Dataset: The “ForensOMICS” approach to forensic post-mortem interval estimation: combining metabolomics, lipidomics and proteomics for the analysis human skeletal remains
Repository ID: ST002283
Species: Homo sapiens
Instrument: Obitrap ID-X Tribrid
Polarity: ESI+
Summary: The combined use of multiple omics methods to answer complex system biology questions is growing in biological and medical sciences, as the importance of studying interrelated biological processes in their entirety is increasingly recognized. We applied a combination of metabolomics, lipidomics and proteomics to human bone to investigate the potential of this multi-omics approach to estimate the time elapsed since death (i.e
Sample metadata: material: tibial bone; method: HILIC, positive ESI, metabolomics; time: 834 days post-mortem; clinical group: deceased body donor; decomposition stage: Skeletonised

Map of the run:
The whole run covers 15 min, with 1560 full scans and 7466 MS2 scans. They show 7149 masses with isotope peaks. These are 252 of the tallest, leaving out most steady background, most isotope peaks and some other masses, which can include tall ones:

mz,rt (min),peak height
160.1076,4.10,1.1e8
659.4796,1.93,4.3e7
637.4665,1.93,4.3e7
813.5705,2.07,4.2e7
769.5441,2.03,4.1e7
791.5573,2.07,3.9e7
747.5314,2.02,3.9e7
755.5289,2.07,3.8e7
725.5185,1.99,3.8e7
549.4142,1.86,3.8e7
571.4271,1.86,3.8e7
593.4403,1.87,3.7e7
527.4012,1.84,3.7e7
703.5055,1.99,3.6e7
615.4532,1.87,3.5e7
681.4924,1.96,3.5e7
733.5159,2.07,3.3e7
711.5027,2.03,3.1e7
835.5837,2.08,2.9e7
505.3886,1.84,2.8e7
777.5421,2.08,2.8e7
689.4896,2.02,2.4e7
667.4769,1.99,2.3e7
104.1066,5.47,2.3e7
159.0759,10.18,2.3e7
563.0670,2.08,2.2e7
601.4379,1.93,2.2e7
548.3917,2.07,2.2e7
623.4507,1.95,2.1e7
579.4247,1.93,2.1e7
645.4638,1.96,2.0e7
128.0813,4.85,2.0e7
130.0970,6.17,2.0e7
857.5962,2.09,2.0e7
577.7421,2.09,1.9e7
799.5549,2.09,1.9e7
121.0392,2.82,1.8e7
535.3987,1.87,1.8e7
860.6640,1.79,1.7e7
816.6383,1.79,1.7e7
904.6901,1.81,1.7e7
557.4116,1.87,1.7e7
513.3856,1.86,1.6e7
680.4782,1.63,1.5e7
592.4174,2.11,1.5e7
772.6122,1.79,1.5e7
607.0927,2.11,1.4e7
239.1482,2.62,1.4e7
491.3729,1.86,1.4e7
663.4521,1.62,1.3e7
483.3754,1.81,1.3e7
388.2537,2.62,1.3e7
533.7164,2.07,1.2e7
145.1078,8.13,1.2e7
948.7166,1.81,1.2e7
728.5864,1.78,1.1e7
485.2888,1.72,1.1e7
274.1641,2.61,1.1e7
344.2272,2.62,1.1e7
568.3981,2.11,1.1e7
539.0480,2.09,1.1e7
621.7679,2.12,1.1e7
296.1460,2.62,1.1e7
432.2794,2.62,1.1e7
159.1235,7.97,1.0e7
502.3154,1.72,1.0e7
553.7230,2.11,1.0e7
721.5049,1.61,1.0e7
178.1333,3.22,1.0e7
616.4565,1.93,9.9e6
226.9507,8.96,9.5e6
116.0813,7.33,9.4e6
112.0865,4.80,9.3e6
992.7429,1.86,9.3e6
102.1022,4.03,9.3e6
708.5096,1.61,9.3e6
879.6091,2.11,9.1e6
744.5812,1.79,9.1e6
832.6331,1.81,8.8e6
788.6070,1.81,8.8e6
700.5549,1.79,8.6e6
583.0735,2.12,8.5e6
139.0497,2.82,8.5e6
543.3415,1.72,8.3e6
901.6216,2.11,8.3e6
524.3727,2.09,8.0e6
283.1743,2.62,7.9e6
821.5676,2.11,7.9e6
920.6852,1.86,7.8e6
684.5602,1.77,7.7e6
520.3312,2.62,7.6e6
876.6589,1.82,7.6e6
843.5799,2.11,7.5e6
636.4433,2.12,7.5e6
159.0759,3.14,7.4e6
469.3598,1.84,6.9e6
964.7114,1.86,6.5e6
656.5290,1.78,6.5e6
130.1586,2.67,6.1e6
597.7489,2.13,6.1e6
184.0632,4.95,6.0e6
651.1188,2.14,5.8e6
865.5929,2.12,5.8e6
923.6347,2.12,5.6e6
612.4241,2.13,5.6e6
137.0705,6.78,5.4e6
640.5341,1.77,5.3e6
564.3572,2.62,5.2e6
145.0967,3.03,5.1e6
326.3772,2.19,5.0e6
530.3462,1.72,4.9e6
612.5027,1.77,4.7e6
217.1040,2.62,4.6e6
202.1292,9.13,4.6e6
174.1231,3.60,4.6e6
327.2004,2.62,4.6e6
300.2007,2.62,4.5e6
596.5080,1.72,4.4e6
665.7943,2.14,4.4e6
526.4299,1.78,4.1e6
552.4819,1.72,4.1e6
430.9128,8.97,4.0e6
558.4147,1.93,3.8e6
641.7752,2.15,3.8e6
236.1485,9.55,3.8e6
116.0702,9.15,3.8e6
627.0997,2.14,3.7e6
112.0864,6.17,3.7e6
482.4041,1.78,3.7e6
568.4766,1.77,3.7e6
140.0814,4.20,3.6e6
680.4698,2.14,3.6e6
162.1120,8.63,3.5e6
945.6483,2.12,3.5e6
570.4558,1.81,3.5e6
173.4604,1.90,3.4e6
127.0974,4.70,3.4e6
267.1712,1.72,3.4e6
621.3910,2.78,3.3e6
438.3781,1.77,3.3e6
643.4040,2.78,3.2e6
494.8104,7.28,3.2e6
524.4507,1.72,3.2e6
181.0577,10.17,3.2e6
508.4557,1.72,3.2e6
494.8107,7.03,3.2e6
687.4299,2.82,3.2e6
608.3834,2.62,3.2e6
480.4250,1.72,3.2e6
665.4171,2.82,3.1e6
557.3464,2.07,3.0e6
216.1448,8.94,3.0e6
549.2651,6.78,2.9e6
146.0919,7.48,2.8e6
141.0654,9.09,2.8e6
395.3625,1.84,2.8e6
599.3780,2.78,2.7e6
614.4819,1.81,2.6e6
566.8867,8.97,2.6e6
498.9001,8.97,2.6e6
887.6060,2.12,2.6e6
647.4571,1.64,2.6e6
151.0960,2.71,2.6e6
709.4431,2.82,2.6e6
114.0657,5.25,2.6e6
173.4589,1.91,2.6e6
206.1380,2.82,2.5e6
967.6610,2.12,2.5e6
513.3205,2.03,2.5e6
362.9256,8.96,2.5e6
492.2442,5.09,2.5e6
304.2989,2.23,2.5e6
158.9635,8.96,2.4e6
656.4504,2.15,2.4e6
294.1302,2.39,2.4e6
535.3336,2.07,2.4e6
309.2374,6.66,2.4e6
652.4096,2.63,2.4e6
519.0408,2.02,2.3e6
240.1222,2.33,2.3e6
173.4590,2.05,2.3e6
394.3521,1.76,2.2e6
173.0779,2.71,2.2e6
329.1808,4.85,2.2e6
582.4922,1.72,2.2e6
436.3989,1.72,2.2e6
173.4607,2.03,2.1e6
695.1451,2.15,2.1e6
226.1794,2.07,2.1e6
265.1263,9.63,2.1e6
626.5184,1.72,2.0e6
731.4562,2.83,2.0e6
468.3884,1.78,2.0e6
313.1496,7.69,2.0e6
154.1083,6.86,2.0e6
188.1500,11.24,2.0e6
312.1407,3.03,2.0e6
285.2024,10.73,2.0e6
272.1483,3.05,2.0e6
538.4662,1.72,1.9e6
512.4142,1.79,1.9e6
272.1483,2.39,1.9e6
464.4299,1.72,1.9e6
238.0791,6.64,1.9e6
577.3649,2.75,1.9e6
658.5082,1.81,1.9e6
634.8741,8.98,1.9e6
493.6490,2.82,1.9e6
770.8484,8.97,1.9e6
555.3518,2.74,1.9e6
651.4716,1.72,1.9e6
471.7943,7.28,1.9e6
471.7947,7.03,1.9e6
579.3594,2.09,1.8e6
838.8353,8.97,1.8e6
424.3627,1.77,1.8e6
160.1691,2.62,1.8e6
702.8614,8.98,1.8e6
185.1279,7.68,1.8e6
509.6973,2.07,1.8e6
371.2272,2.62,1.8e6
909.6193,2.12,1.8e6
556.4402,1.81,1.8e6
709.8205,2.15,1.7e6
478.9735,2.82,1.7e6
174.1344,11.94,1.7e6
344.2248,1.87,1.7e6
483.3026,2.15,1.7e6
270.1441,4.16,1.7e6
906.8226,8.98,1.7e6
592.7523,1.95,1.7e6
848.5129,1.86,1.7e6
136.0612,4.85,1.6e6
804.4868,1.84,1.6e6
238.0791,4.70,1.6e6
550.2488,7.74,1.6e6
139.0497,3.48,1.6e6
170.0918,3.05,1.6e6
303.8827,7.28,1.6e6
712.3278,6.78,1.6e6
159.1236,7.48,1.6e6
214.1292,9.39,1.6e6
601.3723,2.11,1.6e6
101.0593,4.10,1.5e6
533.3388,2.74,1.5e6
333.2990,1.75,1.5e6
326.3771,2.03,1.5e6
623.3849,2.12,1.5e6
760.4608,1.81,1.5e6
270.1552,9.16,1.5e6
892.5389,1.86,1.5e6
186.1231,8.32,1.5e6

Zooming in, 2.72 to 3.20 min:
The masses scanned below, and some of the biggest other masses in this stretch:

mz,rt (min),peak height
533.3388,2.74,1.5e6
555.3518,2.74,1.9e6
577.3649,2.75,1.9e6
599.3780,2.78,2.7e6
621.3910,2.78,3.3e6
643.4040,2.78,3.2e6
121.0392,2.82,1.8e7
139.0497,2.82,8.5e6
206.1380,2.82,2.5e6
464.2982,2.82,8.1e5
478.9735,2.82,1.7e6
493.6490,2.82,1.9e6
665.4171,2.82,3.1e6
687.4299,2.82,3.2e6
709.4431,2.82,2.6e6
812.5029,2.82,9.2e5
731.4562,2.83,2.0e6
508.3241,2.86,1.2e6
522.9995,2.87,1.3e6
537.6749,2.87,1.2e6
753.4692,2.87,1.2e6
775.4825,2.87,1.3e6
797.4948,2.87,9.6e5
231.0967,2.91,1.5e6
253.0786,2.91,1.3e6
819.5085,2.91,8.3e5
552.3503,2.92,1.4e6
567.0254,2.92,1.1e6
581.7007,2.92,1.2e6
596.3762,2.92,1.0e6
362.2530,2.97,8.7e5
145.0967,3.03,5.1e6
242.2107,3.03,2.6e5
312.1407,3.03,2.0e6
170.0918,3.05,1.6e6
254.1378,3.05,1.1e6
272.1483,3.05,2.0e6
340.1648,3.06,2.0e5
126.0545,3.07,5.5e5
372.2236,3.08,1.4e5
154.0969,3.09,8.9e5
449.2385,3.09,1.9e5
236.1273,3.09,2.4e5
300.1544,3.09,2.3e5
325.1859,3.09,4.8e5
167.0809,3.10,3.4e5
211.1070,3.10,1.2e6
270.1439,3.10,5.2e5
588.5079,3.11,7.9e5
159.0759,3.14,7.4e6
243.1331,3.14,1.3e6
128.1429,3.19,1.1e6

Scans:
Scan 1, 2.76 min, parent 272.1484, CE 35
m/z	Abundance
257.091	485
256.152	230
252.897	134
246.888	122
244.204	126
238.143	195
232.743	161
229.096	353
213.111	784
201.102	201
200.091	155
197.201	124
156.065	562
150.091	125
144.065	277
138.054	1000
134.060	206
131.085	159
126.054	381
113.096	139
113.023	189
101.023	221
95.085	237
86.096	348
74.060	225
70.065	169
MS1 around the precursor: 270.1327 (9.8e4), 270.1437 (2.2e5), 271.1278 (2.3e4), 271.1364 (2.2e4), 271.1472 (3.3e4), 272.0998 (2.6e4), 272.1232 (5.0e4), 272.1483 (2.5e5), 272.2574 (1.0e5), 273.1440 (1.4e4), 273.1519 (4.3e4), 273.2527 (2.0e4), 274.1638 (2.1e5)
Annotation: Ion formula C13H22NO5+; adduct and structure open. A better scan would help confirm this.
Assigned peaks: 213.111 C11H17O4+ (loss of C2H5NO); 200.091 C9H14NO4+ (loss of C4H8O); 156.065 C7H10NO3+ (loss of C6H12O2); 150.091 C9H12NO+ (loss of C4H10O4); 144.065 C6H10NO3+ (loss of C7H12O2); 138.054 C7H8NO2+ (loss of C6H14O3); 134.060 C8H8NO+; 131.085 C10H11+; 126.054 C6H8NO2+ (loss of C7H14O3); 113.096 C7H13O+ (loss of C6H9NO4); 113.023 C5H5O3+ (loss of C8H17NO2); 101.023 C4H5O3+ (loss of C9H17NO2); 95.085 C7H11+ (loss of C6H11NO5); 86.096 C5H12N+ (loss of C8H10O5); 74.060 C3H8NO+ (loss of C10H14O4); 70.065 C4H8N+

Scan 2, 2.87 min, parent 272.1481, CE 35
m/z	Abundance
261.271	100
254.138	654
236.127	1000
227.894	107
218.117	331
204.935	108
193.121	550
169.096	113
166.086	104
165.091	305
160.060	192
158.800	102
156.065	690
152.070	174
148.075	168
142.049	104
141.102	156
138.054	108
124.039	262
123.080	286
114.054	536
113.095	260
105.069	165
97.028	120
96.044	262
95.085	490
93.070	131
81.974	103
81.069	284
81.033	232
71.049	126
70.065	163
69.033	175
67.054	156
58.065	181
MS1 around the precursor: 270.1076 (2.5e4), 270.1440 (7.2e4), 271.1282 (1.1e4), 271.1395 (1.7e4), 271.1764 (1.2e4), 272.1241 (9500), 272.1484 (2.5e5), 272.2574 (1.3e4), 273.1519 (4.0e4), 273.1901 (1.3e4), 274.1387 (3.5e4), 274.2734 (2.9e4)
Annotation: Ion formula C13H22NO5+; adduct and structure open.
Assigned peaks: 254.138 C13H20NO4+ (loss of H2O); 236.127 C13H18NO3+ (loss of 2 H2O); 218.117 C13H16NO2+ (loss of 3 H2O); 193.121 C12H17O2+ (loss of CH5NO3); 166.086 C9H12NO2+ (loss of C4H10O3); 165.091 C10H13O2+ (loss of C3H9NO3); 160.060 C6H10NO4+ (loss of C7H12O); 156.065 C7H10NO3+ (loss of C6H12O2); 152.070 C8H10NO2+ (loss of C5H12O3); 148.075 C9H10NO+; 142.049 C6H8NO3+ (loss of C7H14O2); 138.054 C7H8NO2+ (loss of C6H14O3); 124.039 C6H6NO2+ (loss of C7H16O3); 123.080 C8H11O+ (loss of C5H11NO4); 114.054 C5H8NO2+ (loss of C8H14O3); 113.095 C7H13O+ (loss of C6H9NO4); 105.069 C8H9+ (loss of C5H13NO5); 97.028 C5H5O2+ (loss of C8H17NO3); 96.044 C5H6NO+ (loss of C8H16O4); 95.085 C7H11+ (loss of C6H11NO5); 93.070 C7H9+ (loss of C6H13NO5); 81.069 C6H9+ (loss of C7H13NO5); 81.033 C5H5O+ (loss of C8H17NO4); 71.049 C4H7O+; 70.065 C4H8N+; 69.033 C4H5O+; 67.054 C5H7+; 58.065 C3H8N+

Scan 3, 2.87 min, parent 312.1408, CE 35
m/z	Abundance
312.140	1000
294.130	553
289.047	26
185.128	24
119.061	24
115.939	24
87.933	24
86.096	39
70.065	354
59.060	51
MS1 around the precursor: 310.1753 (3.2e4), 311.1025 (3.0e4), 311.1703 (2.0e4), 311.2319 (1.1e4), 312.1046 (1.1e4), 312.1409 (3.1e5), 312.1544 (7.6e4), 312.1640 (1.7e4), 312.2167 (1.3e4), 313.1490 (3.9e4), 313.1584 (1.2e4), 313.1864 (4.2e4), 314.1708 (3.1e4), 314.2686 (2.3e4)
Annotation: Losses from the precursor: H2O to 294.130. Formula candidates: C19H22NOS+, score 0.44; C13H23NNaO6+, score 0.27. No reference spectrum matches.

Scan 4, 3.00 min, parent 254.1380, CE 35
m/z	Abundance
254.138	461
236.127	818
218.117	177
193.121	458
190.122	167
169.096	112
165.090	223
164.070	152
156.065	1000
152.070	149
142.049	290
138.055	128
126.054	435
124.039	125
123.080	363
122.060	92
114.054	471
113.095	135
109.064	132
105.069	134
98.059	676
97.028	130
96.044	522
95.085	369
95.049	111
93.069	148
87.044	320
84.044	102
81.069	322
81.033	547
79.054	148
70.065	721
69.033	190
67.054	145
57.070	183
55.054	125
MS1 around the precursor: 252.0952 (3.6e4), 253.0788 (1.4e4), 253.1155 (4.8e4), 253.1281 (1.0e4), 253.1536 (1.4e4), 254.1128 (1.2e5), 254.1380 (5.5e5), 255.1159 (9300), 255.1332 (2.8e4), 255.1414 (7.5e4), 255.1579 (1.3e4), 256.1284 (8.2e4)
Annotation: Comes out with scan 2, which has this ion among its fragments, so it may be a piece formed before the scan. Going by this scan only: Ion formula C13H20NO4+; adduct and structure open.
Assigned peaks: 254.138 precursor; 236.127 C13H18NO3+ (loss of H2O); 218.117 C13H16NO2+ (loss of 2 H2O); 193.121 C12H17O2+ (loss of CH3NO2); 190.122 C12H16NO+ (loss of CH2O2 + H2O); 165.090 C10H13O2+ (loss of C3H7NO2); 164.070 C9H10NO2+ (loss of C4H10O2); 156.065 C7H10NO3+ (loss of C6H10O); 152.070 C8H10NO2+ (loss of C5H10O2); 142.049 C6H8NO3+ (loss of C7H12O); 138.055 C7H8NO2+ (loss of C6H12O2); 126.054 C6H8NO2+ (loss of C7H12O2); 124.039 C6H6NO2+ (loss of C7H14O2); 123.080 C8H11O+ (loss of C5H9NO3); 122.060 C7H8NO+ (loss of C6H12O3); 114.054 C5H8NO2+ (loss of C8H12O2); 113.095 C7H13O+ (loss of C6H7NO3); 109.064 C7H9O+ (loss of C6H11NO3); 105.069 C8H9+ (loss of C5H11NO4); 98.059 C5H8NO+ (loss of C8H12O3); 97.028 C5H5O2+ (loss of C8H15NO2); 96.044 C5H6NO+ (loss of C8H14O3); 95.085 C7H11+ (loss of C6H9NO4); 95.049 C6H7O+ (loss of C7H13NO3); 93.069 C7H9+ (loss of C6H11NO4); 87.044 C4H7O2+ (loss of C9H13NO2); 84.044 C4H6NO+ (loss of C9H14O3); 81.069 C6H9+ (loss of C7H11NO4); 81.033 C5H5O+ (loss of C8H15NO3); 79.054 C6H7+ (loss of C7H13NO4); 70.065 C4H8N+ (loss of C9H12O4); 69.033 C4H5O+ (loss of C9H15NO3); 67.054 C5H7+ (loss of C8H13NO4); 57.070 C4H9+ (loss of C9H11NO4); 55.054 C4H7+ (loss of C9H13NO4)

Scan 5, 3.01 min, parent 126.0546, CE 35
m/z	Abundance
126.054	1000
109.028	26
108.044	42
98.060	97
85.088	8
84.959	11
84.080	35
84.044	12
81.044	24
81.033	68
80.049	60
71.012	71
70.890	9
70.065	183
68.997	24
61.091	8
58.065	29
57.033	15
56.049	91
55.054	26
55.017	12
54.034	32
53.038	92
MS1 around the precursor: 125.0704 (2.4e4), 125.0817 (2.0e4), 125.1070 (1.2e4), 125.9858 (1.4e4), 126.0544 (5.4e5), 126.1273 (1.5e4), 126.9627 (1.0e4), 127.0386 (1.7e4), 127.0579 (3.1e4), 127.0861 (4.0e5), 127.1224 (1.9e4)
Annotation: Ion formula C6H8NO2+; adduct and structure open.
Assigned peaks: 126.054 precursor; 109.028 C6H5O2+ (loss of NH3); 108.044 C6H6NO+ (loss of H2O); 98.060 C5H8NO+ (loss of CO); 84.044 C4H6NO+ (loss of C2H2O); 81.033 C5H5O+ (loss of CH3NO); 80.049 C5H6N+ (loss of CH2O2); 71.012 C3H3O2+ (loss of C3H5N); 70.065 C4H8N+ (loss of C2O2); 68.997 C3HO2+ (loss of C3H7N); 57.033 C3H5O+ (loss of C3H3NO); 56.049 C3H6N+ (loss of C3H2O2); 55.054 C4H7+ (loss of C2HNO2); 55.017 C3H3O+ (loss of C3H5NO); 54.034 C3H4N+ (loss of C3H4O2); 53.038 C4H5+ (loss of C2H3NO2)

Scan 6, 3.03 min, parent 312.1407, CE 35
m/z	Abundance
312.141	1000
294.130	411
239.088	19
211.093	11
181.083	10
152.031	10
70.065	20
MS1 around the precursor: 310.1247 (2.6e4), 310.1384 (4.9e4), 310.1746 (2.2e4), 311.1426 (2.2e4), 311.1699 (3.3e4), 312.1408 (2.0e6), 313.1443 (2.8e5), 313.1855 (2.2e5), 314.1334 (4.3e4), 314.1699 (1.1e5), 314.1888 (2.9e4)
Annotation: Losses from the precursor: H2O to 294.130. Formula candidates: C13H23NNaO6+, score 0.71; C19H22NOS+, score 0.29. If right, neutral C13H23NO6, [M+Na]+. Under C13H23NNaO6+: assigned ions: 294.130 C13H21NNaO5+, 239.088 C10H16NaO5+, 70.065 C4H8N+. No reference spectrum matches.

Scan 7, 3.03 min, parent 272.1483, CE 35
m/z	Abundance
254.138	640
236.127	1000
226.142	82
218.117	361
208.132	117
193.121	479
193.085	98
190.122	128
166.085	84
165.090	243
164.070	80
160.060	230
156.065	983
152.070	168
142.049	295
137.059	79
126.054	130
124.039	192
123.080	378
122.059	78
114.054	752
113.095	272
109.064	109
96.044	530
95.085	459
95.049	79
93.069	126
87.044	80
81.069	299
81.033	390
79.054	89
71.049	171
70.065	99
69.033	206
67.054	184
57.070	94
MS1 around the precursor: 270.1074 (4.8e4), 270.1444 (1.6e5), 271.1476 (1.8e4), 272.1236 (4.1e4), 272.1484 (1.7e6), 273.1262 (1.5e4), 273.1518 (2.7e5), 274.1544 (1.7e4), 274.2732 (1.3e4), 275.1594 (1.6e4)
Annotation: Ion formula C13H22NO5+; adduct and structure open.
Assigned peaks: 254.138 C13H20NO4+ (loss of H2O); 236.127 C13H18NO3+ (loss of 2 H2O); 226.142 C12H20NO3+ (loss of CH2O2); 218.117 C13H16NO2+ (loss of 3 H2O); 208.132 C12H18NO2+ (loss of CH2O2 + H2O); 193.121 C12H17O2+ (loss of CH5NO3); 193.085 C11H13O3+; 190.122 C12H16NO+; 166.085 C9H12NO2+ (loss of C4H10O3); 165.090 C10H13O2+ (loss of C3H9NO3); 160.060 C6H10NO4+ (loss of C7H12O); 156.065 C7H10NO3+ (loss of C6H12O2); 152.070 C8H10NO2+ (loss of C5H12O3); 142.049 C6H8NO3+ (loss of C7H14O2); 137.059 C8H9O2+ (loss of C5H13NO3); 126.054 C6H8NO2+ (loss of C7H14O3); 124.039 C6H6NO2+ (loss of C7H16O3); 123.080 C8H11O+ (loss of C5H11NO4); 122.059 C7H8NO+ (loss of C6H14O4); 114.054 C5H8NO2+ (loss of C8H14O3); 113.095 C7H13O+ (loss of C6H9NO4); 109.064 C7H9O+ (loss of C6H13NO4); 96.044 C5H6NO+ (loss of C8H16O4); 95.085 C7H11+ (loss of C6H11NO5); 95.049 C6H7O+ (loss of C7H15NO4); 93.069 C7H9+ (loss of C6H13NO5); 87.044 C4H7O2+ (loss of C9H15NO3); 81.069 C6H9+ (loss of C7H13NO5); 81.033 C5H5O+ (loss of C8H17NO4); 79.054 C6H7+ (loss of C7H15NO5); 71.049 C4H7O+; 70.065 C4H8N+; 69.033 C4H5O+; 67.054 C5H7+; 57.070 C4H9+

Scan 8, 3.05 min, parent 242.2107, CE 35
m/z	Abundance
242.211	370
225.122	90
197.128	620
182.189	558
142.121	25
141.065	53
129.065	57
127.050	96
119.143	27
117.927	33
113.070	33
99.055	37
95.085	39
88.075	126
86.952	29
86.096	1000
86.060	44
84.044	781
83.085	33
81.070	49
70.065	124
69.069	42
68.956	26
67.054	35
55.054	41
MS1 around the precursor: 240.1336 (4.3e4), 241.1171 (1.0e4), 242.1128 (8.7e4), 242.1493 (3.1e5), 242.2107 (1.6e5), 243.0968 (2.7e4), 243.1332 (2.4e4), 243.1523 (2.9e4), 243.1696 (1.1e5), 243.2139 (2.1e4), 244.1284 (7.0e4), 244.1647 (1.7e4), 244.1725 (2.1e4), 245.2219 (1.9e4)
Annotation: Ion formula C14H28NO2+; adduct and structure open.
Assigned peaks: 242.211 precursor; 182.189 C12H24N+ (loss of C2H4O2); 88.075 C4H10NO+ (loss of C10H18O); 86.096 C5H12N+ (loss of C9H16O2); 86.060 C4H8NO+ (loss of C10H20O); 84.044 C4H6NO+ (loss of C10H22O); 81.070 C6H9+ (loss of C8H19NO2); 70.065 C4H8N+ (loss of C10H20O2); 69.069 C5H9+ (loss of C9H19NO2); 55.054 C4H7+ (loss of C10H21NO2)

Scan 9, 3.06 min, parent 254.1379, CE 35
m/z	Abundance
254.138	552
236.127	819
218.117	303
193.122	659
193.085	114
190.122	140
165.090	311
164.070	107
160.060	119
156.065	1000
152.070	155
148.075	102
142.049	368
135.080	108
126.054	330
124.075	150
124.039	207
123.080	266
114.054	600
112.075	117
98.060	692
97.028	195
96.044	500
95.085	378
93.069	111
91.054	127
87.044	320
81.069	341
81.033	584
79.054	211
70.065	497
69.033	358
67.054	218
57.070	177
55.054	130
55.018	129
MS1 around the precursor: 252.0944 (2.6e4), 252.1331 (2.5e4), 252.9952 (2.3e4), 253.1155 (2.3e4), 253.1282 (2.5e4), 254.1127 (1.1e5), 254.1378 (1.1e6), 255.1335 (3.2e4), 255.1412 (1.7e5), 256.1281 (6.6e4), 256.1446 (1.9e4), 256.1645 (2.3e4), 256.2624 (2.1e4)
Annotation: Appears at about the same time as scan 2, whose fragments include this mass, so it may be a piece formed before the scan. Going by this scan only: Ion formula C13H20NO4+; adduct and structure open.
Assigned peaks: 254.138 precursor; 236.127 C13H18NO3+ (loss of H2O); 218.117 C13H16NO2+ (loss of 2 H2O); 193.122 C12H17O2+ (loss of CH3NO2); 193.085 C11H13O3+ (loss of C2H7NO); 190.122 C12H16NO+ (loss of CH2O2 + H2O); 165.090 C10H13O2+ (loss of C3H7NO2); 164.070 C9H10NO2+ (loss of C4H10O2); 160.060 C6H10NO4+ (loss of C7H10); 156.065 C7H10NO3+ (loss of C6H10O); 152.070 C8H10NO2+ (loss of C5H10O2); 148.075 C9H10NO+ (loss of C4H10O3); 142.049 C6H8NO3+ (loss of C7H12O); 135.080 C9H11O+ (loss of C4H9NO3); 126.054 C6H8NO2+ (loss of C7H12O2); 124.075 C7H10NO+ (loss of C6H10O3); 124.039 C6H6NO2+ (loss of C7H14O2); 123.080 C8H11O+ (loss of C5H9NO3); 114.054 C5H8NO2+ (loss of C8H12O2); 112.075 C6H10NO+ (loss of C7H10O3); 98.060 C5H8NO+ (loss of C8H12O3); 97.028 C5H5O2+ (loss of C8H15NO2); 96.044 C5H6NO+ (loss of C8H14O3); 95.085 C7H11+ (loss of C6H9NO4); 93.069 C7H9+ (loss of C6H11NO4); 91.054 C7H7+ (loss of C6H13NO4); 87.044 C4H7O2+ (loss of C9H13NO2); 81.069 C6H9+ (loss of C7H11NO4); 81.033 C5H5O+ (loss of C8H15NO3); 79.054 C6H7+ (loss of C7H13NO4); 70.065 C4H8N+ (loss of C9H12O4); 69.033 C4H5O+ (loss of C9H15NO3); 67.054 C5H7+ (loss of C8H13NO4); 57.070 C4H9+ (loss of C9H11NO4); 55.054 C4H7+ (loss of C9H13NO4); 55.018 C3H3O+ (loss of C10H17NO3)

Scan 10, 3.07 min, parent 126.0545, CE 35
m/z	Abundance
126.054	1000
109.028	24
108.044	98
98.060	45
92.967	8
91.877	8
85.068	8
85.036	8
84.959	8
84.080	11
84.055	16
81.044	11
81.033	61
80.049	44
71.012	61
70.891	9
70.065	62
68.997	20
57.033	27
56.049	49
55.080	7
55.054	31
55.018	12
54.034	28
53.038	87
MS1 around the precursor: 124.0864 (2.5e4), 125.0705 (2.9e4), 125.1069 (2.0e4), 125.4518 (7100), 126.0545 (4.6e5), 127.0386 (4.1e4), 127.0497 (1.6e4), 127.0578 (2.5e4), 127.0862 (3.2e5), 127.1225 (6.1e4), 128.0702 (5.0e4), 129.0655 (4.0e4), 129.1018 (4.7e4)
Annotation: Ion formula C6H8NO2+; adduct and structure open.
Assigned peaks: 126.054 precursor; 109.028 C6H5O2+ (loss of NH3); 108.044 C6H6NO+ (loss of H2O); 98.060 C5H8NO+ (loss of CO); 81.033 C5H5O+ (loss of CH3NO); 80.049 C5H6N+ (loss of CH2O2); 71.012 C3H3O2+ (loss of C3H5N); 70.065 C4H8N+ (loss of C2O2); 68.997 C3HO2+ (loss of C3H7N); 57.033 C3H5O+ (loss of C3H3NO); 56.049 C3H6N+ (loss of C3H2O2); 55.054 C4H7+ (loss of C2HNO2); 55.018 C3H3O+ (loss of C3H5NO); 54.034 C3H4N+ (loss of C3H4O2); 53.038 C4H5+ (loss of C2H3NO2)

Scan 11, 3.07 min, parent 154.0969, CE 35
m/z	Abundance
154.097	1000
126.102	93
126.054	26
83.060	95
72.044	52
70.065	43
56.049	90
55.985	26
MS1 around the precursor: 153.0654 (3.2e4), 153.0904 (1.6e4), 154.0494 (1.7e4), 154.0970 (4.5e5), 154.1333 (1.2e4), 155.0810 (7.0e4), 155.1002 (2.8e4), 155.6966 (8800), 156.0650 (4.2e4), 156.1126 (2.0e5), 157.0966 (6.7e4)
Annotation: Ion formula C7H12N3O+; adduct and structure open.
Assigned peaks: 154.097 precursor; 126.102 C6H12N3+ (loss of CO); 83.060 C4H7N2+ (loss of C3H5NO); 72.044 C3H6NO+ (loss of C4H6N2); 70.065 C4H8N+ (loss of C3H4N2O); 56.049 C3H6N+ (loss of C4H6N2O)

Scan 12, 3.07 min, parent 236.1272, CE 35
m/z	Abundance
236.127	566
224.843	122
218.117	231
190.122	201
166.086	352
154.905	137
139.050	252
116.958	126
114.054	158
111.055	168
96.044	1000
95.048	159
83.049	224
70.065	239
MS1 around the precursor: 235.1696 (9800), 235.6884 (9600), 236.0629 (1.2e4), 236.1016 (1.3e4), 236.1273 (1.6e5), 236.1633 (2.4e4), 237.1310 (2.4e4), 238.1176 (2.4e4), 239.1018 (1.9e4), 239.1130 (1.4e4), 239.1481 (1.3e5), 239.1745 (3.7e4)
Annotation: Ion formula C13H18NO3+; adduct and structure open.
Assigned peaks: 236.127 precursor; 218.117 C13H16NO2+ (loss of H2O); 190.122 C12H16NO+ (loss of CH2O2); 166.086 C9H12NO2+ (loss of C4H6O); 114.054 C5H8NO2+ (loss of C8H10O); 96.044 C5H6NO+ (loss of C8H12O2); 95.048 C6H7O+ (loss of C7H11NO2); 83.049 C5H7O+ (loss of C8H11NO2); 70.065 C4H8N+ (loss of C9H10O3)

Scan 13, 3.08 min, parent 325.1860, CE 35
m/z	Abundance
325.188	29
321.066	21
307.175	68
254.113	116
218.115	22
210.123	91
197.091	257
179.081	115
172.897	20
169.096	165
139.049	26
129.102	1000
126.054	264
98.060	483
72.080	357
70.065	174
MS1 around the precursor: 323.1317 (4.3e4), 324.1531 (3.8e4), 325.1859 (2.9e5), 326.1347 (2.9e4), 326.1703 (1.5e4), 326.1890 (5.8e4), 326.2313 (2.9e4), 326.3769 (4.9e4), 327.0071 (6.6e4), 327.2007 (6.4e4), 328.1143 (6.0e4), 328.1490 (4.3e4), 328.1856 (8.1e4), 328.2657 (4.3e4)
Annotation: Ion C15H25N4O4+, likely [M+H]+ of C15H24N4O4; structure open. Likely class: Carboxylic acids and derivatives.
Structure candidates for C15H24N4O4 [M+H]+, most likely first: CC(NC(=O)C1CCCN1C=O)C(=O)NCC(=O)N1CCCC1 (in silico) (0.16); not listed (0.84)
Assigned peaks: 325.188 precursor; 307.175 C15H23N4O3+ (loss of H2O); 254.113 C11H16N3O4+ (loss of C4H9N); 210.123 C10H16N3O2+ (loss of C5H9NO2); 197.091 C9H13N2O3+ (loss of C6H12N2O); 179.081 C9H11N2O2+ (loss of C6H14N2O2); 169.096 C8H13N2O2+ (loss of C7H12N2O2); 129.102 C6H13N2O+ (loss of C9H12N2O3); 126.054 C6H8NO2+ (loss of C9H17N3O2); 98.060 C5H8NO+; 72.080 C4H10N+; 70.065 C4H8N+

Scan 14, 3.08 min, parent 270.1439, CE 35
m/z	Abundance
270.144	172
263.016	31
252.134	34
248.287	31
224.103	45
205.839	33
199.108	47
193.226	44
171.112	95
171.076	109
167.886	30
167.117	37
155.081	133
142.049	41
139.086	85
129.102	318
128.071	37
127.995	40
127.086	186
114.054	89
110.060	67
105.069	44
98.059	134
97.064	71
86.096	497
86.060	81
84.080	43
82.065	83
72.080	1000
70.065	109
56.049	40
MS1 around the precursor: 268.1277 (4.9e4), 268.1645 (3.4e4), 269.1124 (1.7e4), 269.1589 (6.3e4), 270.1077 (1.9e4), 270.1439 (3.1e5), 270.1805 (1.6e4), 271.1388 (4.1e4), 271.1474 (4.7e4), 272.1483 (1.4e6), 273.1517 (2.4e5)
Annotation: Ion formula probably C12H20N3O4+.
Assigned peaks: 270.144 precursor; 224.103 C10H14N3O3+ (loss of C2H6O); 199.108 C9H15N2O3+ (loss of C3H5NO); 171.112 C8H15N2O2+ (loss of C4H5NO2); 171.076 C7H11N2O3+ (loss of C5H9NO); 155.081 C7H11N2O2+ (loss of C5H9NO2); 142.049 C6H8NO3+ (loss of C6H12N2O); 139.086 C7H11N2O+ (loss of C5H9NO3); 129.102 C6H13N2O+ (loss of C6H7NO3); 127.086 C6H11N2O+ (loss of C6H9NO3); 114.054 C5H8NO2+ (loss of C7H12N2O2); 110.060 C6H8NO+ (loss of C6H12N2O3); 105.069 C8H9+ (loss of C4H11N3O4); 98.059 C5H8NO+ (loss of C7H12N2O3); 97.064 C6H9O+ (loss of C6H11N3O3); 86.096 C5H12N+ (loss of C7H8N2O4); 86.060 C4H8NO+ (loss of C8H12N2O3); 84.080 C5H10N+ (loss of C7H10N2O4); 82.065 C5H8N+ (loss of C7H12N2O4); 72.080 C4H10N+ (loss of C8H10N2O4); 70.065 C4H8N+; 56.049 C3H6N+

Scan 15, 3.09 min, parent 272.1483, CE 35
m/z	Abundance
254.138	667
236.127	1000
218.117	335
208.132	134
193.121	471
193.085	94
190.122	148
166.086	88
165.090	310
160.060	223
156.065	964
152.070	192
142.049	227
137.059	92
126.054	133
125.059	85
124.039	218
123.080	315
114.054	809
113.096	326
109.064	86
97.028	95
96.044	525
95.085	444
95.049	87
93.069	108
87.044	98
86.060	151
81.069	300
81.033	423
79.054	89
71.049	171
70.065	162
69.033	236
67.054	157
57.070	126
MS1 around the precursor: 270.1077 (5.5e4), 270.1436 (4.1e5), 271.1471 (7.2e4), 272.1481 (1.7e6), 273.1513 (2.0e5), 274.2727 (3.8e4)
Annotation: Ion formula C13H22NO5+; adduct and structure open.
Assigned peaks: 254.138 C13H20NO4+ (loss of H2O); 236.127 C13H18NO3+ (loss of 2 H2O); 218.117 C13H16NO2+ (loss of 3 H2O); 208.132 C12H18NO2+ (loss of CH2O2 + H2O); 193.121 C12H17O2+ (loss of CH5NO3); 193.085 C11H13O3+; 190.122 C12H16NO+; 166.086 C9H12NO2+ (loss of C4H10O3); 165.090 C10H13O2+ (loss of C3H9NO3); 160.060 C6H10NO4+ (loss of C7H12O); 156.065 C7H10NO3+ (loss of C6H12O2); 152.070 C8H10NO2+ (loss of C5H12O3); 142.049 C6H8NO3+ (loss of C7H14O2); 137.059 C8H9O2+ (loss of C5H13NO3); 126.054 C6H8NO2+ (loss of C7H14O3); 125.059 C7H9O2+ (loss of C6H13NO3); 124.039 C6H6NO2+ (loss of C7H16O3); 123.080 C8H11O+ (loss of C5H11NO4); 114.054 C5H8NO2+ (loss of C8H14O3); 113.096 C7H13O+ (loss of C6H9NO4); 109.064 C7H9O+ (loss of C6H13NO4); 97.028 C5H5O2+ (loss of C8H17NO3); 96.044 C5H6NO+ (loss of C8H16O4); 95.085 C7H11+ (loss of C6H11NO5); 95.049 C6H7O+ (loss of C7H15NO4); 93.069 C7H9+ (loss of C6H13NO5); 87.044 C4H7O2+ (loss of C9H15NO3); 86.060 C4H8NO+ (loss of C9H14O4); 81.069 C6H9+ (loss of C7H13NO5); 81.033 C5H5O+ (loss of C8H17NO4); 79.054 C6H7+ (loss of C7H15NO5); 71.049 C4H7O+; 70.065 C4H8N+; 69.033 C4H5O+; 67.054 C5H7+; 57.070 C4H9+

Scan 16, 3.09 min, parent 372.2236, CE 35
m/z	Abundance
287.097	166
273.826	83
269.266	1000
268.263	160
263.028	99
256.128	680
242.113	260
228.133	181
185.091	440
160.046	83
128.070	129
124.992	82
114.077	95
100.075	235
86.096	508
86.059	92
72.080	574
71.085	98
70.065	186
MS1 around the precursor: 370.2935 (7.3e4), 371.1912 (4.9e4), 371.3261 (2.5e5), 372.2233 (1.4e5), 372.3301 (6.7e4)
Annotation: No formula scored well. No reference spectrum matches.

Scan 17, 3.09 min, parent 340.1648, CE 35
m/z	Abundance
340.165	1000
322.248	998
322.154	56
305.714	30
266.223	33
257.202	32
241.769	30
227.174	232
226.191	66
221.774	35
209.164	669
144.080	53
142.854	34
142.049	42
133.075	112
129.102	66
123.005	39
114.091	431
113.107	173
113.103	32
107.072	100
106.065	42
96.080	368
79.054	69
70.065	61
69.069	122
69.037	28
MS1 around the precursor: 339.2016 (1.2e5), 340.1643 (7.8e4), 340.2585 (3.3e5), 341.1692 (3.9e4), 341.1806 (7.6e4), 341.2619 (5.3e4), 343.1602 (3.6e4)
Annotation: No formula scored well. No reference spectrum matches. The spectrum may be mixed.

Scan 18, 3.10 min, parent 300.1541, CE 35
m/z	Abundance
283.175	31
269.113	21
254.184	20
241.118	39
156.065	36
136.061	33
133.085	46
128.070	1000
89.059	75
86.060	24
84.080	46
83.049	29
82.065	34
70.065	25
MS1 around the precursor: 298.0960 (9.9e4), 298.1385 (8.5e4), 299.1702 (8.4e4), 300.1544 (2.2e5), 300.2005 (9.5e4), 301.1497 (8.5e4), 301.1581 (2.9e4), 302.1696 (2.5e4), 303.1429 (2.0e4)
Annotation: Ion C13H22N3O5+, likely [M+H]+ of C13H21N3O5; structure open. Likely class: Carboxylic acids and derivatives.
Assigned peaks: 133.085 C6H13O3+ (loss of C7H9N3O2); 128.070 C6H10NO2+ (loss of C7H12N2O3); 89.059 C4H9O2+; 84.080 C5H10N+

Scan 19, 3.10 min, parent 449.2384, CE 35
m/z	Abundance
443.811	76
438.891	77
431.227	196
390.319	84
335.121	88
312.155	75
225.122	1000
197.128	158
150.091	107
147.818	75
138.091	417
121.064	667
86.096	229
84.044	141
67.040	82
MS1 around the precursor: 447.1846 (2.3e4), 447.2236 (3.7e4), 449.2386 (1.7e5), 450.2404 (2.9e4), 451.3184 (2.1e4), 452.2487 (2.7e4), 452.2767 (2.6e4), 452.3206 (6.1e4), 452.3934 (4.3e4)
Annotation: The ion at 225.122 would be the monomer if this is a proton-bound dimer. Losses from the precursor: H2O to 431.227. Formula candidates: C22H33N4O6+, score 0.43. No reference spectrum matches.

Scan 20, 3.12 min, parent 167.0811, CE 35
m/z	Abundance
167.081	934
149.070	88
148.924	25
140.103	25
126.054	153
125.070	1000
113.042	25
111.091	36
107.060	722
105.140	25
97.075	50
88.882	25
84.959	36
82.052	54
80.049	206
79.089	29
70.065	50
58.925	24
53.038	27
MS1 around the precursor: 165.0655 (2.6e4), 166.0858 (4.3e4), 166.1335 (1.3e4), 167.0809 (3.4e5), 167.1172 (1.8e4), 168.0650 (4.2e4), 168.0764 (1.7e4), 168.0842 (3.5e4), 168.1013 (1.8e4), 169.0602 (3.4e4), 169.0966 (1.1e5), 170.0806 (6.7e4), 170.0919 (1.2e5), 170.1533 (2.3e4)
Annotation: Ion formula C8H11N2O2+; adduct and structure open.
Assigned peaks: 167.081 precursor; 149.070 C8H9N2O+ (loss of H2O); 126.054 C6H8NO2+ (loss of C2H3N); 125.070 C6H9N2O+ (loss of C2H2O); 107.060 C6H7N2+ (loss of C2H4O2); 97.075 C5H9N2+ (loss of C3H2O2); 80.049 C5H6N+ (loss of C3H5NO2); 70.065 C4H8N+ (loss of C4H3NO2)

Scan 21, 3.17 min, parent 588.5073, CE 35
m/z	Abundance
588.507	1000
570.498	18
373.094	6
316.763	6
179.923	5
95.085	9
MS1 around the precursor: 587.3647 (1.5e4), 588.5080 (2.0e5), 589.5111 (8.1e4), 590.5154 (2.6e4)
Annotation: Reads as inorganic or metal-containing ion.

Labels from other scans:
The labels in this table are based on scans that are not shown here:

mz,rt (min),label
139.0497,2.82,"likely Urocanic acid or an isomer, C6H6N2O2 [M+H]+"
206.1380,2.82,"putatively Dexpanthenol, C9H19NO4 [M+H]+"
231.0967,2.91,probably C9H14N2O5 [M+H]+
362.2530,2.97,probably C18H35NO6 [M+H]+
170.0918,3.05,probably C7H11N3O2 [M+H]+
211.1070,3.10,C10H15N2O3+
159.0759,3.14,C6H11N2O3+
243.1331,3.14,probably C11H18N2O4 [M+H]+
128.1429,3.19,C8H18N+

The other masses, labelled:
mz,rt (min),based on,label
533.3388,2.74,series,"probably an ethoxylated polymer, one of a series 44.026 Da apart in neutral mass"
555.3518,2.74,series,"probably an ethoxylated polymer, one of a series 44.026 Da apart in neutral mass"
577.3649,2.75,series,"probably an ethoxylated polymer, one of a series 44.026 Da apart in neutral mass"
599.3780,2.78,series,"probably an ethoxylated polymer, one of a series 44.026 Da apart in neutral mass"
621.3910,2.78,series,"probably an ethoxylated polymer, one of a series 44.026 Da apart in neutral mass"
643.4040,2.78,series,"probably an ethoxylated polymer, one of a series 44.026 Da apart in neutral mass"
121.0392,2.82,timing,probably [M+H-H2O]+ of the molecule that gives 139.0497 (likely Urocanic acid or an isomer)
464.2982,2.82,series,"probably an ethoxylated polymer, one of a series 44.026 Da apart in neutral mass"
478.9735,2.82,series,"probably an ethoxylated polymer, one of a series 44.026 Da apart in neutral mass"
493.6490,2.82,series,"probably an ethoxylated polymer, one of a series 44.026 Da apart in neutral mass"
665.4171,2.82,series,"probably an ethoxylated polymer, one of a series 44.026 Da apart in neutral mass"
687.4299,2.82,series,"probably an ethoxylated polymer, one of a series 44.026 Da apart in neutral mass"
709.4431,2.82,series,"probably an ethoxylated polymer, one of a series 44.026 Da apart in neutral mass"
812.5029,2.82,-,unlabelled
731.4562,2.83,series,"probably an ethoxylated polymer, one of a series 44.026 Da apart in neutral mass"
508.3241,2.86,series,"probably an ethoxylated polymer, one of a series 44.026 Da apart in neutral mass"
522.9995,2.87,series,"probably an ethoxylated polymer, one of a series 44.026 Da apart in neutral mass"
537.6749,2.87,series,"probably an ethoxylated polymer, one of a series 44.026 Da apart in neutral mass"
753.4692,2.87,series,"probably an ethoxylated polymer, one of a series 44.026 Da apart in neutral mass"
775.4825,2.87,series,"probably an ethoxylated polymer, one of a series 44.026 Da apart in neutral mass"
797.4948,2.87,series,"probably an ethoxylated polymer, one of a series 44.026 Da apart in neutral mass"
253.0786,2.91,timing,probably [M+Na]+ of the molecule that gives 231.0967 (C9H14N2O5)
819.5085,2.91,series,"probably an ethoxylated polymer, one of a series 44.026 Da apart in neutral mass"
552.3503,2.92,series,"probably an ethoxylated polymer, one of a series 44.026 Da apart in neutral mass"
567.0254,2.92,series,"probably an ethoxylated polymer, one of a series 44.026 Da apart in neutral mass"
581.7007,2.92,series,"probably an ethoxylated polymer, one of a series 44.026 Da apart in neutral mass"
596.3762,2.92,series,"probably an ethoxylated polymer, one of a series 44.026 Da apart in neutral mass"
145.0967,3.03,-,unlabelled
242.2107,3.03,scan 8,C14H28NO2+
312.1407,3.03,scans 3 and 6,unlabelled
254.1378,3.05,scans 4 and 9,C13H20NO4+
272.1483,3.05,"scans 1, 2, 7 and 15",probably C13H22NO5+
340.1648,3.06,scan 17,unlabelled
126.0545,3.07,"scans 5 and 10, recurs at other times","C6H8NO2+ (perhaps background, or a peak's tail)"
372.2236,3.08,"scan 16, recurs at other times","unlabelled (perhaps background, or a peak's tail)"
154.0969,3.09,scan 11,C7H12N3O+
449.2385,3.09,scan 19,unlabelled
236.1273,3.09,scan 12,C13H18NO3+
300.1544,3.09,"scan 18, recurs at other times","probably C13H21N3O5 [M+H]+ (perhaps background, or a peak's tail)"
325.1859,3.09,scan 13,probably C15H24N4O4 [M+H]+
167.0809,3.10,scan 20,C8H11N2O2+
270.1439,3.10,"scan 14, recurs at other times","tentatively C12H20N3O4+ (perhaps background, or a peak's tail)"
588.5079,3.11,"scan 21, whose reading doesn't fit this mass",unlabelled

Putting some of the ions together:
- At 2.82 min, 2 masses probably come from one molecule, likely Urocanic acid or an isomer (C6H6N2O2): 139.0497 [M+H]+ and 121.0392 [M+H-H2O]+.
- At 2.91 min, 2 masses probably come from one molecule, C9H14N2O5: 231.0967 [M+H]+ and 253.0786 [M+Na]+.